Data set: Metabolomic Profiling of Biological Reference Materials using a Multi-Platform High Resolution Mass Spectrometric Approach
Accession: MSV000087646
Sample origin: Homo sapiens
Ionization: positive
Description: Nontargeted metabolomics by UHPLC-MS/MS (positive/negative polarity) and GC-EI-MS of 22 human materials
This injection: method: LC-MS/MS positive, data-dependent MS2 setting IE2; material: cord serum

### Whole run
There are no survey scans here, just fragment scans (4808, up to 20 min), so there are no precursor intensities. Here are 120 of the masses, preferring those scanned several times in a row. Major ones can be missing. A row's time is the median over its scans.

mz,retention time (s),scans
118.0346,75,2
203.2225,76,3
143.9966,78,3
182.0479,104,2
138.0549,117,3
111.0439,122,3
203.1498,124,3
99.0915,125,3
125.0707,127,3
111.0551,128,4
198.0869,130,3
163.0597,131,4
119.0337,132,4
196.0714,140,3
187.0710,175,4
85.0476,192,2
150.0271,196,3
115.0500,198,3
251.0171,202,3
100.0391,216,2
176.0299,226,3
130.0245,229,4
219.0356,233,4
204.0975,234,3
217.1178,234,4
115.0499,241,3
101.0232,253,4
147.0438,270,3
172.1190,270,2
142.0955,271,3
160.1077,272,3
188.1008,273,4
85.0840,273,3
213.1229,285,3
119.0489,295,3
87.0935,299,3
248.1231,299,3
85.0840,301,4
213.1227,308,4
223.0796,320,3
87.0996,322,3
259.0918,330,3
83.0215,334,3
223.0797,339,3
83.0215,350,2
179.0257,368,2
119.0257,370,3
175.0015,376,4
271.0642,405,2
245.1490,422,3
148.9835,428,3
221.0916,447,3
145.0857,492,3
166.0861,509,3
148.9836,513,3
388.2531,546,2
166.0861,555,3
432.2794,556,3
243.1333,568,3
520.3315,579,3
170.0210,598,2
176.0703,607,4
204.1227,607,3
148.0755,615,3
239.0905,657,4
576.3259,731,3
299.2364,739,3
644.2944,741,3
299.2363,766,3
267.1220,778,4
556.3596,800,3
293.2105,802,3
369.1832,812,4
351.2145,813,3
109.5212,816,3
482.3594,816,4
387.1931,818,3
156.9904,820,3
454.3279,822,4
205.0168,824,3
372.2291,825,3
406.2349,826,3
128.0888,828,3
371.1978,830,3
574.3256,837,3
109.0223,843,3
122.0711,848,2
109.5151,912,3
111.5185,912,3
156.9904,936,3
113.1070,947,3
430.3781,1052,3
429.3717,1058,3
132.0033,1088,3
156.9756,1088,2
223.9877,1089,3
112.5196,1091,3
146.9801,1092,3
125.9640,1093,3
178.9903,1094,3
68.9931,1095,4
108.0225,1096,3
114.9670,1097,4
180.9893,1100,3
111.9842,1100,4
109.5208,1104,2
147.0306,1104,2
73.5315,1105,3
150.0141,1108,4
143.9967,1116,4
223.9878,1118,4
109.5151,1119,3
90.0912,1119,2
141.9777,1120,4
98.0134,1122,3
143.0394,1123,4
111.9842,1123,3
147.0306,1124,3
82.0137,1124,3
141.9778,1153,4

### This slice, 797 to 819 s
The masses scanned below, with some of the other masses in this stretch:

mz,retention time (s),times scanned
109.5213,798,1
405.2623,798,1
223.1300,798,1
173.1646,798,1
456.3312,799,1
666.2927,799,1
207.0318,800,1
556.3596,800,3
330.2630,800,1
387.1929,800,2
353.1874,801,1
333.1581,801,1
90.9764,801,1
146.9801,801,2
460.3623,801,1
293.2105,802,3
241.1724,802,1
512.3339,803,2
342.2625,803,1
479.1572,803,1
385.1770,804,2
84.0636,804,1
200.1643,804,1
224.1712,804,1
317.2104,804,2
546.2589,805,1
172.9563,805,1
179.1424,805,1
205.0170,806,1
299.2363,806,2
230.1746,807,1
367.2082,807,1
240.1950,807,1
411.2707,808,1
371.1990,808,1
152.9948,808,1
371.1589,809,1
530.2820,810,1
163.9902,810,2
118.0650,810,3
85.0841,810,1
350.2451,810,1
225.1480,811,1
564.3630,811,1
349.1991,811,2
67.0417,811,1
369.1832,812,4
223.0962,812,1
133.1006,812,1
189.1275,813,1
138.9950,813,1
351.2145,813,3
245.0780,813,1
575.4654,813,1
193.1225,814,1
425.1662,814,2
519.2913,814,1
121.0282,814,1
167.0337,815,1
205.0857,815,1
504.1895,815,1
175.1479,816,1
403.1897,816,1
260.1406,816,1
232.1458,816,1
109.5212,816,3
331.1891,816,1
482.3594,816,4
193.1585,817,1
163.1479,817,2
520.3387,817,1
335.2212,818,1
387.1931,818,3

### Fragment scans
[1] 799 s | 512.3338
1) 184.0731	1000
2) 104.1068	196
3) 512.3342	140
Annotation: A weak lead: LPC 16:0;O, C24H50NO8P, [M+H]+.
Peak formulas, by exact mass: 512.3342: C24H51NO8P+ precursor; 184.0731: C5H15NO4P+; 104.1068: C5H14NO+

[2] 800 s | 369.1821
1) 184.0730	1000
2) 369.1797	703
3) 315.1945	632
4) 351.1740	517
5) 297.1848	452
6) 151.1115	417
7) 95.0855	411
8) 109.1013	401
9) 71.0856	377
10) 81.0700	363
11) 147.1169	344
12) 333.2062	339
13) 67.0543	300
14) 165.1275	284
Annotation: Mass differences fit HCl to 333.2062. Low-mass fragments fit 165.1275 C11H17O+, 151.1115 C10H15O+, 147.1169 C11H15+, 109.1013 C8H13+, 95.0855 C7H11+, 81.0700 C6H9+, 71.0856 C5H11+, 67.0543 C5H7+. No formula scored well. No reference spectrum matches.

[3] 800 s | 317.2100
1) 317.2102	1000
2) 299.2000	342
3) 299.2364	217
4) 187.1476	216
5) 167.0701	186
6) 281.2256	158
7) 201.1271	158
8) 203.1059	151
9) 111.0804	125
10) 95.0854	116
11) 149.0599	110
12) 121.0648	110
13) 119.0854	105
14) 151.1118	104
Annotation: Probably FA 20:6;O, C20H28O3, as [M+H]+.
Peak formulas, by exact mass: 317.2102: C20H29O3+ precursor; 299.2000: C20H27O2+ (loss of H2O); 203.1059: C13H15O2+; 201.1271: C14H17O+; 187.1476: C14H19+; 167.0701: C9H11O3+; 151.1118: C10H15O+; 149.0599: C9H9O2+; 121.0648: C8H9O+; 119.0854: C9H11+; 111.0804: C7H11O+; 95.0854: C7H11+

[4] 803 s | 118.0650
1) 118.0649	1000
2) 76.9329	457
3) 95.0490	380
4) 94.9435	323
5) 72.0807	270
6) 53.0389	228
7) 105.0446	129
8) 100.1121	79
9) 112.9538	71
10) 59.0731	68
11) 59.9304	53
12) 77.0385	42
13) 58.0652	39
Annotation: The ion is C8H8N+.

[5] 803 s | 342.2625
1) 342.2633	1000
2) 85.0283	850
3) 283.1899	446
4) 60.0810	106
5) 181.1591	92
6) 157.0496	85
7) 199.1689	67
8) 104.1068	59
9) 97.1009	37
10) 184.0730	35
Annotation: Level 3: CAR 12:1 | C19H35NO4 | [M+H]+.
Peak formulas, by exact mass: 342.2633: C19H36NO4+ precursor; 283.1899: C16H27O4+ (loss of C3H9N); 199.1689: C12H23O2+; 181.1591: C12H21O+; 157.0496: C7H9O4+; 104.1068: C5H14NO+; 97.1009: C7H13+; 85.0283: C4H5O2+; 60.0810: C3H10N+

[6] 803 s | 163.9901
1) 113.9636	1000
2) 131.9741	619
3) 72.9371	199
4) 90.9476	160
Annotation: Likely inorganic or metal-containing ion.

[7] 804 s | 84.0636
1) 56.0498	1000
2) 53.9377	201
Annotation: C4H7N2+; most likely C4H6N2 as [M+H]+. No structure assigned. The selected precursor is its M+1 isotope peak.

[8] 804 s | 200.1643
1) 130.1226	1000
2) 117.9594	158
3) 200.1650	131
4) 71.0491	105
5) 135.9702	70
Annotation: C11H22NO2+; most likely C11H21NO2 as [M+H]+. No structure assigned.
Peak formulas, by exact mass: 200.1650: C11H22NO2+ precursor; 130.1226: C7H16NO+ (loss of C4H6O); 71.0491: C4H7O+

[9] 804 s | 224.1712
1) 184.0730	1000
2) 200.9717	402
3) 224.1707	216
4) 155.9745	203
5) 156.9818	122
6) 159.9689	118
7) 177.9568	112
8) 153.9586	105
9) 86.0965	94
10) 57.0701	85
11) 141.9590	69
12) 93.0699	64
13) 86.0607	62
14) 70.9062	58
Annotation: No formula scored well. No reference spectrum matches.

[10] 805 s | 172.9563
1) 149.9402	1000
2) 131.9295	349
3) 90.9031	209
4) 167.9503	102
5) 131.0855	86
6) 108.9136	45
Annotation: Likely inorganic or metal-containing ion.

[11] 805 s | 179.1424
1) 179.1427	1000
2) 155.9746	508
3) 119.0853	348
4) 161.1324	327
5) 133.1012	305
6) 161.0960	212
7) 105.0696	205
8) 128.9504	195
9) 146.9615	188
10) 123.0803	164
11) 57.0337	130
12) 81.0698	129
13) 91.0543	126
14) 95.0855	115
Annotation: The ion is C12H19O+.
Peak formulas, by exact mass: 179.1427: C12H19O+ precursor; 161.1324: C12H17+ (loss of H2O); 133.1012: C10H13+ (loss of C2H6O); 123.0803: C8H11O+ (loss of C4H8); 119.0853: C9H11+ (loss of C3H8O); 105.0696: C8H9+ (loss of C4H10O); 95.0855: C7H11+ (loss of C5H8O); 91.0543: C7H7+ (loss of C5H12O); 81.0698: C6H9+ (loss of C6H10O); 57.0337: C3H5O+

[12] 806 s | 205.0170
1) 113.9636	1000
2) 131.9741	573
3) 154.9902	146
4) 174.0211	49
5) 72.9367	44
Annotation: Likely inorganic or metal-containing ion.

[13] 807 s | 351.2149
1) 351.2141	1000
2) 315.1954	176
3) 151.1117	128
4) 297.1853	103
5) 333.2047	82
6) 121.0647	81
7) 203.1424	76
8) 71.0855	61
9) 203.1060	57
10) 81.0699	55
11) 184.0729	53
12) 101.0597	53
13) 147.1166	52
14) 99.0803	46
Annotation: Best ion formula, uncertain: C20H31O5+.
Peak formulas, by exact mass: 351.2141: C20H31O5+ precursor; 333.2047: C20H29O4+ (loss of H2O); 315.1954: C20H27O3+ (loss of 2 H2O); 297.1853: C20H25O2+ (loss of 3 H2O); 203.1424: C14H19O+; 203.1060: C13H15O2+; 151.1117: C10H15O+; 147.1166: C11H15+; 121.0647: C8H9O+; 101.0597: C5H9O2+; 99.0803: C6H11O+; 81.0699: C6H9+; 71.0855: C5H11+

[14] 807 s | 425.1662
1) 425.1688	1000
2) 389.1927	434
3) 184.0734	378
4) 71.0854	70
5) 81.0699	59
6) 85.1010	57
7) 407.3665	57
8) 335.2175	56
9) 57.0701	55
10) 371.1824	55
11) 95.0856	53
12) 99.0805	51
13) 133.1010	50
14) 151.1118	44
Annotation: Low-mass fragments fit 151.1118 C10H15O+, 133.1010 C10H13+, 99.0805 C6H11O+, 95.0856 C7H11+, 85.1010 C6H13+, 81.0699 C6H9+, 71.0854 C5H11+, 57.0701 C4H9+. No formula scored well. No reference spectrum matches.

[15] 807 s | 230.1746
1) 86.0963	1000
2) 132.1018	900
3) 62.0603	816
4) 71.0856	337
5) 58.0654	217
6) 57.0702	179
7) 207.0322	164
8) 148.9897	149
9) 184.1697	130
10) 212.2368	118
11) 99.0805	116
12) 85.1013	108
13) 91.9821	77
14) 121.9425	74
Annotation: C12H24NO3+; most likely C12H23NO3 as [M+H]+. No structure assigned. Class: Carboxylic acids and derivatives.
Peak formulas, by exact mass: 184.1697: C11H22NO+ (loss of CH2O2); 132.1018: C6H14NO2+ (loss of C6H10O); 99.0805: C6H11O+; 86.0963: C5H12N+; 85.1013: C6H13+; 71.0856: C5H11+; 62.0603: C2H8NO+; 58.0654: C3H8N+; 57.0702: C4H9+

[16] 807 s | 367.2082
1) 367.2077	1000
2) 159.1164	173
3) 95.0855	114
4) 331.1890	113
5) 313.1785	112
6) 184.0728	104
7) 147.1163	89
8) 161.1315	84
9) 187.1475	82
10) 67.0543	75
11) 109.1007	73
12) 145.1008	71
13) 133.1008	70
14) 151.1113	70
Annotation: Low-mass fragments fit 159.1164 C12H15+, 151.1113 C10H15O+, 147.1163 C11H15+, 145.1008 C11H13+, 133.1008 C10H13+, 109.1007 C8H13+, 95.0855 C7H11+, 67.0543 C5H7+. No formula scored well. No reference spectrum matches.

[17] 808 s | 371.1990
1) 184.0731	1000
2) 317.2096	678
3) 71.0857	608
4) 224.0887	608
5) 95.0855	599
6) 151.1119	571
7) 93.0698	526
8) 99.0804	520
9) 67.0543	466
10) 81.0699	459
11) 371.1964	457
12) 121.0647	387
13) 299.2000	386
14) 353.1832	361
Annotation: Low-mass fragments fit 151.1119 C10H15O+, 121.0647 C8H9O+, 99.0804 C6H11O+, 95.0855 C7H11+, 93.0698 C7H9+, 81.0699 C6H9+, 71.0857 C5H11+, 67.0543 C5H7+. No formula scored well. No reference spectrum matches.

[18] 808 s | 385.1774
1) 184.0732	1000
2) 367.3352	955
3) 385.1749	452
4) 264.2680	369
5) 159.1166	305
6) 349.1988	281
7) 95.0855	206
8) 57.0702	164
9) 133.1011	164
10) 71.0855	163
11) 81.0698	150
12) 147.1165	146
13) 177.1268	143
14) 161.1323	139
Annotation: Low-mass fragments fit 161.1323 C12H17+, 159.1166 C12H15+, 147.1165 C11H15+, 133.1011 C10H13+, 95.0855 C7H11+, 81.0698 C6H9+, 71.0855 C5H11+, 57.0702 C4H9+. No formula scored well. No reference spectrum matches.

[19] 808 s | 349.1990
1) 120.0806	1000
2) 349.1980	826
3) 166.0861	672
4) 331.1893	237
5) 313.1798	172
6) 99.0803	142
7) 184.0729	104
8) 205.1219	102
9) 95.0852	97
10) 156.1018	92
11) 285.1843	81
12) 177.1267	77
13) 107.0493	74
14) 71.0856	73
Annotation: Mass differences fit H2O to 331.1893. Low-mass fragments fit 156.1018 C8H14NO2+, 120.0806 C8H10N+, 107.0493 C7H7O+, 99.0803 C6H11O+, 95.0852 C7H11+, 71.0856 C5H11+. Possible markers: 120.0806 (phenylalanine immonium). Ranked ion formulas (unconfirmed): C15H30ClN4O3+, score 0.10. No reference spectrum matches.

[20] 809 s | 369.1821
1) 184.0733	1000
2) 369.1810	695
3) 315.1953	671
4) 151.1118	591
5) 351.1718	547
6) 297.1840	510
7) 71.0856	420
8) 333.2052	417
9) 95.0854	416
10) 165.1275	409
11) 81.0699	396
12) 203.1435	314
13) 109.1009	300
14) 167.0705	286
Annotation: Mass differences fit H2O to 351.1718, HCl to 333.2052. Low-mass fragments fit 167.0705 C9H11O3+, 165.1275 C11H17O+, 151.1118 C10H15O+, 109.1009 C8H13+, 95.0854 C7H11+, 81.0699 C6H9+, 71.0856 C5H11+. Ranked ion formulas (unconfirmed): C20H30ClO4+, score 0.17. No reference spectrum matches.

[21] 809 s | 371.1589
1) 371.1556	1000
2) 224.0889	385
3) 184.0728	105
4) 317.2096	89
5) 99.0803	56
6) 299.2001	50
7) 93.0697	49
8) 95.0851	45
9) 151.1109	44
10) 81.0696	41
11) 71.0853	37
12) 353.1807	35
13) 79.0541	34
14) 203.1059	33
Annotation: Low-mass fragments fit 99.0803 C6H11O+, 95.0851 C7H11+, 93.0697 C7H9+, 81.0696 C6H9+, 79.0541 C6H7+, 71.0853 C5H11+. No formula scored well. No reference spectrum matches.

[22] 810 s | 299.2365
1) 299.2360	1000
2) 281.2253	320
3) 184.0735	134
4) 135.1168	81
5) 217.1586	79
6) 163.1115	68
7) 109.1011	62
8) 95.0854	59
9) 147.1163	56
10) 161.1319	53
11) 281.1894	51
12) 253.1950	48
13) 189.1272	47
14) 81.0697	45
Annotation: Mass differences fit H2O to 281.2253, C2H6O to 253.1950. Low-mass fragments fit 163.1115 C11H15O+, 161.1319 C12H17+, 147.1163 C11H15+, 135.1168 C10H15+, 109.1011 C8H13+, 95.0854 C7H11+, 81.0697 C6H9+. No formula scored well. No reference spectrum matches.

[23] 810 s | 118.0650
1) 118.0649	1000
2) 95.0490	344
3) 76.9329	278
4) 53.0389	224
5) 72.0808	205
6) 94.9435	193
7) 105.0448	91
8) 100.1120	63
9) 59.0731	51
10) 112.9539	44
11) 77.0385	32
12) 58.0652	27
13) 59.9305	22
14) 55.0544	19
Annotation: The ion is C8H8N+.

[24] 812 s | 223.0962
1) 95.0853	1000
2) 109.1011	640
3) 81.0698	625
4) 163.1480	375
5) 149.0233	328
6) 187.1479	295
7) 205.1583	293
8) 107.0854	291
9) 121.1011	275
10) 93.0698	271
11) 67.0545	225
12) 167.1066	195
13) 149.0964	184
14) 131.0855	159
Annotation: C12H15O4+; most likely C12H14O4 as [M+H]+. No structure assigned. Class: Benzene and substituted derivatives.
Peak formulas, by exact mass: 167.1066: C10H15O2+ (loss of C2O2); 149.0964: C10H13O+ (loss of C2H2O3); 149.0233: C8H5O3+ (loss of C4H10O); 131.0855: C10H11+ (loss of C2H4O4); 121.1011: C9H13+; 109.1011: C8H13+; 107.0854: C8H11+; 95.0853: C7H11+; 93.0698: C7H9+; 81.0698: C6H9+; 67.0545: C5H7+

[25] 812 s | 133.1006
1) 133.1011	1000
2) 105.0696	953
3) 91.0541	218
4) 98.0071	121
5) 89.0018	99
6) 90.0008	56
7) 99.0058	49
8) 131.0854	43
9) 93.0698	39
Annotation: The ion is C10H13+.
Peak formulas, by exact mass: 133.1011: C10H13+ precursor; 105.0696: C8H9+ (loss of C2H4); 93.0698: C7H9+ (loss of C3H4); 91.0541: C7H7+ (loss of C3H6)

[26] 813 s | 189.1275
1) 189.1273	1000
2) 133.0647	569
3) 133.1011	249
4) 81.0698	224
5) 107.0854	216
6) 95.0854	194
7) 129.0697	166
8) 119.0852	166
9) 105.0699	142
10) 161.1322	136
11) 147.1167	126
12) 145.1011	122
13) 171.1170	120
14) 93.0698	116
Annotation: The ion is C13H17O+.
Peak formulas, by exact mass: 189.1273: C13H17O+ precursor; 171.1170: C13H15+ (loss of H2O); 161.1322: C12H17+ (loss of CO); 147.1167: C11H15+ (loss of C2H2O); 145.1011: C11H13+ (loss of C2H4O); 133.1011: C10H13+ (loss of C3H4O); 133.0647: C9H9O+ (loss of C4H8); 129.0697: C10H9+ (loss of C3H8O); 119.0852: C9H11+ (loss of C4H6O); 107.0854: C8H11+ (loss of C5H6O); 105.0699: C8H9+ (loss of C5H8O); 95.0854: C7H11+ (loss of C6H6O); 93.0698: C7H9+ (loss of C6H8O); 81.0698: C6H9+

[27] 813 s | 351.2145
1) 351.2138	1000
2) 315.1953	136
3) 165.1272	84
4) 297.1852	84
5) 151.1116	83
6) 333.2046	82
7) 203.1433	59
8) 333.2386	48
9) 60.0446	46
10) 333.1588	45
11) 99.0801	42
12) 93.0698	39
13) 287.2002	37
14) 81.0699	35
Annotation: Mass differences fit H2O to 333.2046. Low-mass fragments fit 165.1272 C11H17O+, 151.1116 C10H15O+, 99.0801 C6H11O+, 93.0698 C7H9+, 81.0699 C6H9+, 60.0446 C2H6NO+. No formula scored well. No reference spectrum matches.

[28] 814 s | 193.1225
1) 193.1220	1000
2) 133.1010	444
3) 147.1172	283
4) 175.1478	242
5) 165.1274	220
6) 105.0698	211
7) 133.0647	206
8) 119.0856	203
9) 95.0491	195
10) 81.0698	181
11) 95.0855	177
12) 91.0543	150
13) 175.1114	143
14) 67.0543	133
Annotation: The ion is C12H17O2+.
Peak formulas, by exact mass: 193.1220: C12H17O2+ precursor; 175.1114: C12H15O+ (loss of H2O); 165.1274: C11H17O+ (loss of CO); 147.1172: C11H15+ (loss of CH2O2); 133.1010: C10H13+ (loss of C2H4O2); 133.0647: C9H9O+ (loss of C3H8O); 119.0856: C9H11+ (loss of C3H6O2); 105.0698: C8H9+ (loss of C4H8O2); 95.0855: C7H11+ (loss of C5H6O2); 95.0491: C6H7O+ (loss of C6H10O); 91.0543: C7H7+; 81.0698: C6H9+; 67.0543: C5H7+

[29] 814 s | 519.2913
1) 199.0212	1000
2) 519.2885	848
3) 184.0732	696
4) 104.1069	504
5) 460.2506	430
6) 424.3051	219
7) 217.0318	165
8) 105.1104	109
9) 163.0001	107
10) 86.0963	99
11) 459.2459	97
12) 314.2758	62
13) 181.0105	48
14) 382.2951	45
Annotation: Low-mass fragments fit 104.1069 C5H14NO+, 86.0963 C5H12N+. Possible markers: 104.1069 (choline). No formula scored well. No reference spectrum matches.

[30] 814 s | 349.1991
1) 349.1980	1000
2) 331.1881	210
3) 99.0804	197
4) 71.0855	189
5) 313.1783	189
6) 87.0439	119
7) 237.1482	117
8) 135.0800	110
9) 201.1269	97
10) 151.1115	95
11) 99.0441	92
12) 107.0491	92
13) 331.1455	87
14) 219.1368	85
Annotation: Mass differences fit H2O to 331.1881, 2 H2O to 313.1783. Low-mass fragments fit 151.1115 C10H15O+, 135.0800 C9H11O+, 107.0491 C7H7O+, 99.0804 C6H11O+, 99.0441 C5H7O2+, 87.0439 C4H7O2+, 71.0855 C5H11+. No formula scored well. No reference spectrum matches.

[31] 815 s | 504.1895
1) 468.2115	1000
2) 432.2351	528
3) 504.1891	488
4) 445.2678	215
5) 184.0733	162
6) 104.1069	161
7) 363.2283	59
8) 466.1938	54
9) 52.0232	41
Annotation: Low-mass fragments fit 104.1069 C5H14NO+. Possible markers: 104.1069 (choline). Ranked ion formulas (unconfirmed): C18H41ClKNO8P+, score 0.50. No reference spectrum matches.

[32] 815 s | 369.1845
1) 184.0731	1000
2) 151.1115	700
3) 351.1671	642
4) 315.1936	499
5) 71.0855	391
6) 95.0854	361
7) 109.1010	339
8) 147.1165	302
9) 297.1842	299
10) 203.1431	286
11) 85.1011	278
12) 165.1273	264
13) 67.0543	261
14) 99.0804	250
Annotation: Low-mass fragments fit 165.1273 C11H17O+, 151.1115 C10H15O+, 147.1165 C11H15+, 109.1010 C8H13+, 99.0804 C6H11O+, 95.0854 C7H11+, 85.1011 C6H13+, 71.0855 C5H11+, 67.0543 C5H7+. No formula scored well. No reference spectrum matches.

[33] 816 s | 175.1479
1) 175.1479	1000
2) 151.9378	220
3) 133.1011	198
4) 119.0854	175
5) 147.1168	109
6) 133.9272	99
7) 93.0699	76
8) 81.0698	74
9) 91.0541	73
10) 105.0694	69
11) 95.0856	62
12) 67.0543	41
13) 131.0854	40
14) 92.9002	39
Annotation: The ion is C13H19+.
Peak formulas, by exact mass: 175.1479: C13H19+ precursor; 147.1168: C11H15+ (loss of C2H4); 133.1011: C10H13+ (loss of C3H6); 131.0854: C10H11+ (loss of C3H8); 119.0854: C9H11+ (loss of C4H8); 105.0694: C8H9+ (loss of C5H10); 95.0856: C7H11+ (loss of C6H8); 93.0699: C7H9+ (loss of C6H10); 91.0541: C7H7+ (loss of C6H12); 81.0698: C6H9+ (loss of C7H10); 67.0543: C5H7+

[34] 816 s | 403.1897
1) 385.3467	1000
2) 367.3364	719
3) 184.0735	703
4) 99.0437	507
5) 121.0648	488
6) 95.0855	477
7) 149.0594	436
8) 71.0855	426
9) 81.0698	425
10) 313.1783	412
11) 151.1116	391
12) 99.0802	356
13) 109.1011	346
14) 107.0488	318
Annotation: Low-mass fragments fit 151.1116 C10H15O+, 121.0648 C8H9O+, 109.1011 C8H13+, 107.0488 C7H7O+, 99.0802 C6H11O+, 99.0437 C5H7O2+, 95.0855 C7H11+, 81.0698 C6H9+, 71.0855 C5H11+. No formula scored well. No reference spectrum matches.

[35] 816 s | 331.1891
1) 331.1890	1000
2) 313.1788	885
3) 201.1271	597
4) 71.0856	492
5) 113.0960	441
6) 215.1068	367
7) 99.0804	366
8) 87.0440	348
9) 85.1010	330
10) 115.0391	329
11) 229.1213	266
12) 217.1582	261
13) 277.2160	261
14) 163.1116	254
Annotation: The ion is C20H27O4+.
Peak formulas, by exact mass: 331.1890: C20H27O4+ precursor; 313.1788: C20H25O3+ (loss of H2O); 229.1213: C15H17O2+; 217.1582: C15H21O+; 215.1068: C14H15O2+; 201.1271: C14H17O+; 163.1116: C11H15O+; 115.0391: C5H7O3+; 113.0960: C7H13O+; 99.0804: C6H11O+; 87.0440: C4H7O2+; 85.1010: C6H13+; 71.0856: C5H11+

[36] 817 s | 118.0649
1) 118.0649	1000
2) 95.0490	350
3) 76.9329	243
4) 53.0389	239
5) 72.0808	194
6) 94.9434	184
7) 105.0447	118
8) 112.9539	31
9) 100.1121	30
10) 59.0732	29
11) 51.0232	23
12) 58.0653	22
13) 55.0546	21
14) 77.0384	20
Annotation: The ion is C8H8N+.

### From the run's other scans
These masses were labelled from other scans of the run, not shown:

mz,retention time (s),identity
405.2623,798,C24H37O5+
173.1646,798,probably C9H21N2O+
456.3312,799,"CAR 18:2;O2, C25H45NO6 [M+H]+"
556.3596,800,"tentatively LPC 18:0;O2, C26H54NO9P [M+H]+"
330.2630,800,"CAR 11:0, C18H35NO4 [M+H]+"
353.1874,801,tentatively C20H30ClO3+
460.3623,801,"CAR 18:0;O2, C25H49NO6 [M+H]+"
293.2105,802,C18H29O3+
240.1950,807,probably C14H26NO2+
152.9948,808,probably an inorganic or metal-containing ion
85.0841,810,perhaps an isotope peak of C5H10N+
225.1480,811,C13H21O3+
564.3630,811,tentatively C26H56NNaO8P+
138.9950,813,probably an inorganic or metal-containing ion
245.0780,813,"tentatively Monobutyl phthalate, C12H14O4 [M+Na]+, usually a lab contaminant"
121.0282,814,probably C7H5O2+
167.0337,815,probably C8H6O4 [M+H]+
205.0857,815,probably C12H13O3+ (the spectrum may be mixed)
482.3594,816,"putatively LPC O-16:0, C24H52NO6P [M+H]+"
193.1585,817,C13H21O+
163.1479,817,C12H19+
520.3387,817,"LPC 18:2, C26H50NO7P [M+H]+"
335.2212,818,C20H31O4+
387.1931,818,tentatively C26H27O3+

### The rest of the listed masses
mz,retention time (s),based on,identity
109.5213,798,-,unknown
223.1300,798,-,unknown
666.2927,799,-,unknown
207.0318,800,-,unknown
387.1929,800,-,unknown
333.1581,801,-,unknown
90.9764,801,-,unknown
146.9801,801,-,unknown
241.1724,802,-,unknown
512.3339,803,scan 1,"tentatively LPC 16:0;O, C24H50NO8P [M+H]+"
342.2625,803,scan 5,"CAR 12:1, C19H35NO4 [M+H]+"
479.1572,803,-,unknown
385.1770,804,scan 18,unknown
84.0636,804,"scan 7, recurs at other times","perhaps an isotope peak of C4H7N2+ (perhaps background, or a peak's tail)"
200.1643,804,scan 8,probably C11H21NO2 [M+H]+
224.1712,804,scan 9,unknown
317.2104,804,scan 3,"likely FA 20:6;O, C20H28O3 [M+H]+"
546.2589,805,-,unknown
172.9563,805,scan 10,probably an inorganic or metal-containing ion
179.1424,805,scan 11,C12H19O+
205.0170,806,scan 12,probably an inorganic or metal-containing ion
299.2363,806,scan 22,unknown
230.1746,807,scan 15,probably C12H23NO3 [M+H]+
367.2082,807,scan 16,unknown
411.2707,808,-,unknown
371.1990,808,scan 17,unknown
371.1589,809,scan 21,unknown
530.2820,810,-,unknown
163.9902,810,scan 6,probably an inorganic or metal-containing ion
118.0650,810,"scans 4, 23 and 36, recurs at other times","probably C8H8N+ (perhaps background, or a peak's tail)"
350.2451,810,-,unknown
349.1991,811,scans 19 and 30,unknown
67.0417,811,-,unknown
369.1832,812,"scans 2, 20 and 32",unknown
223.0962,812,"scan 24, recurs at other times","probably C12H14O4 [M+H]+ (perhaps background, or a peak's tail)"
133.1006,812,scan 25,C10H13+
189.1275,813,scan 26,C13H17O+
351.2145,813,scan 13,tentatively C20H31O5+
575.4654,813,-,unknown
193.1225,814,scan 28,C12H17O2+
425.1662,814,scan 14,unknown
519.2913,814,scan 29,unknown
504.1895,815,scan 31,unknown
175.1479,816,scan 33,C13H19+
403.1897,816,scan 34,unknown
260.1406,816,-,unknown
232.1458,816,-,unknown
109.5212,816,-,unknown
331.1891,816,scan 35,C20H27O4+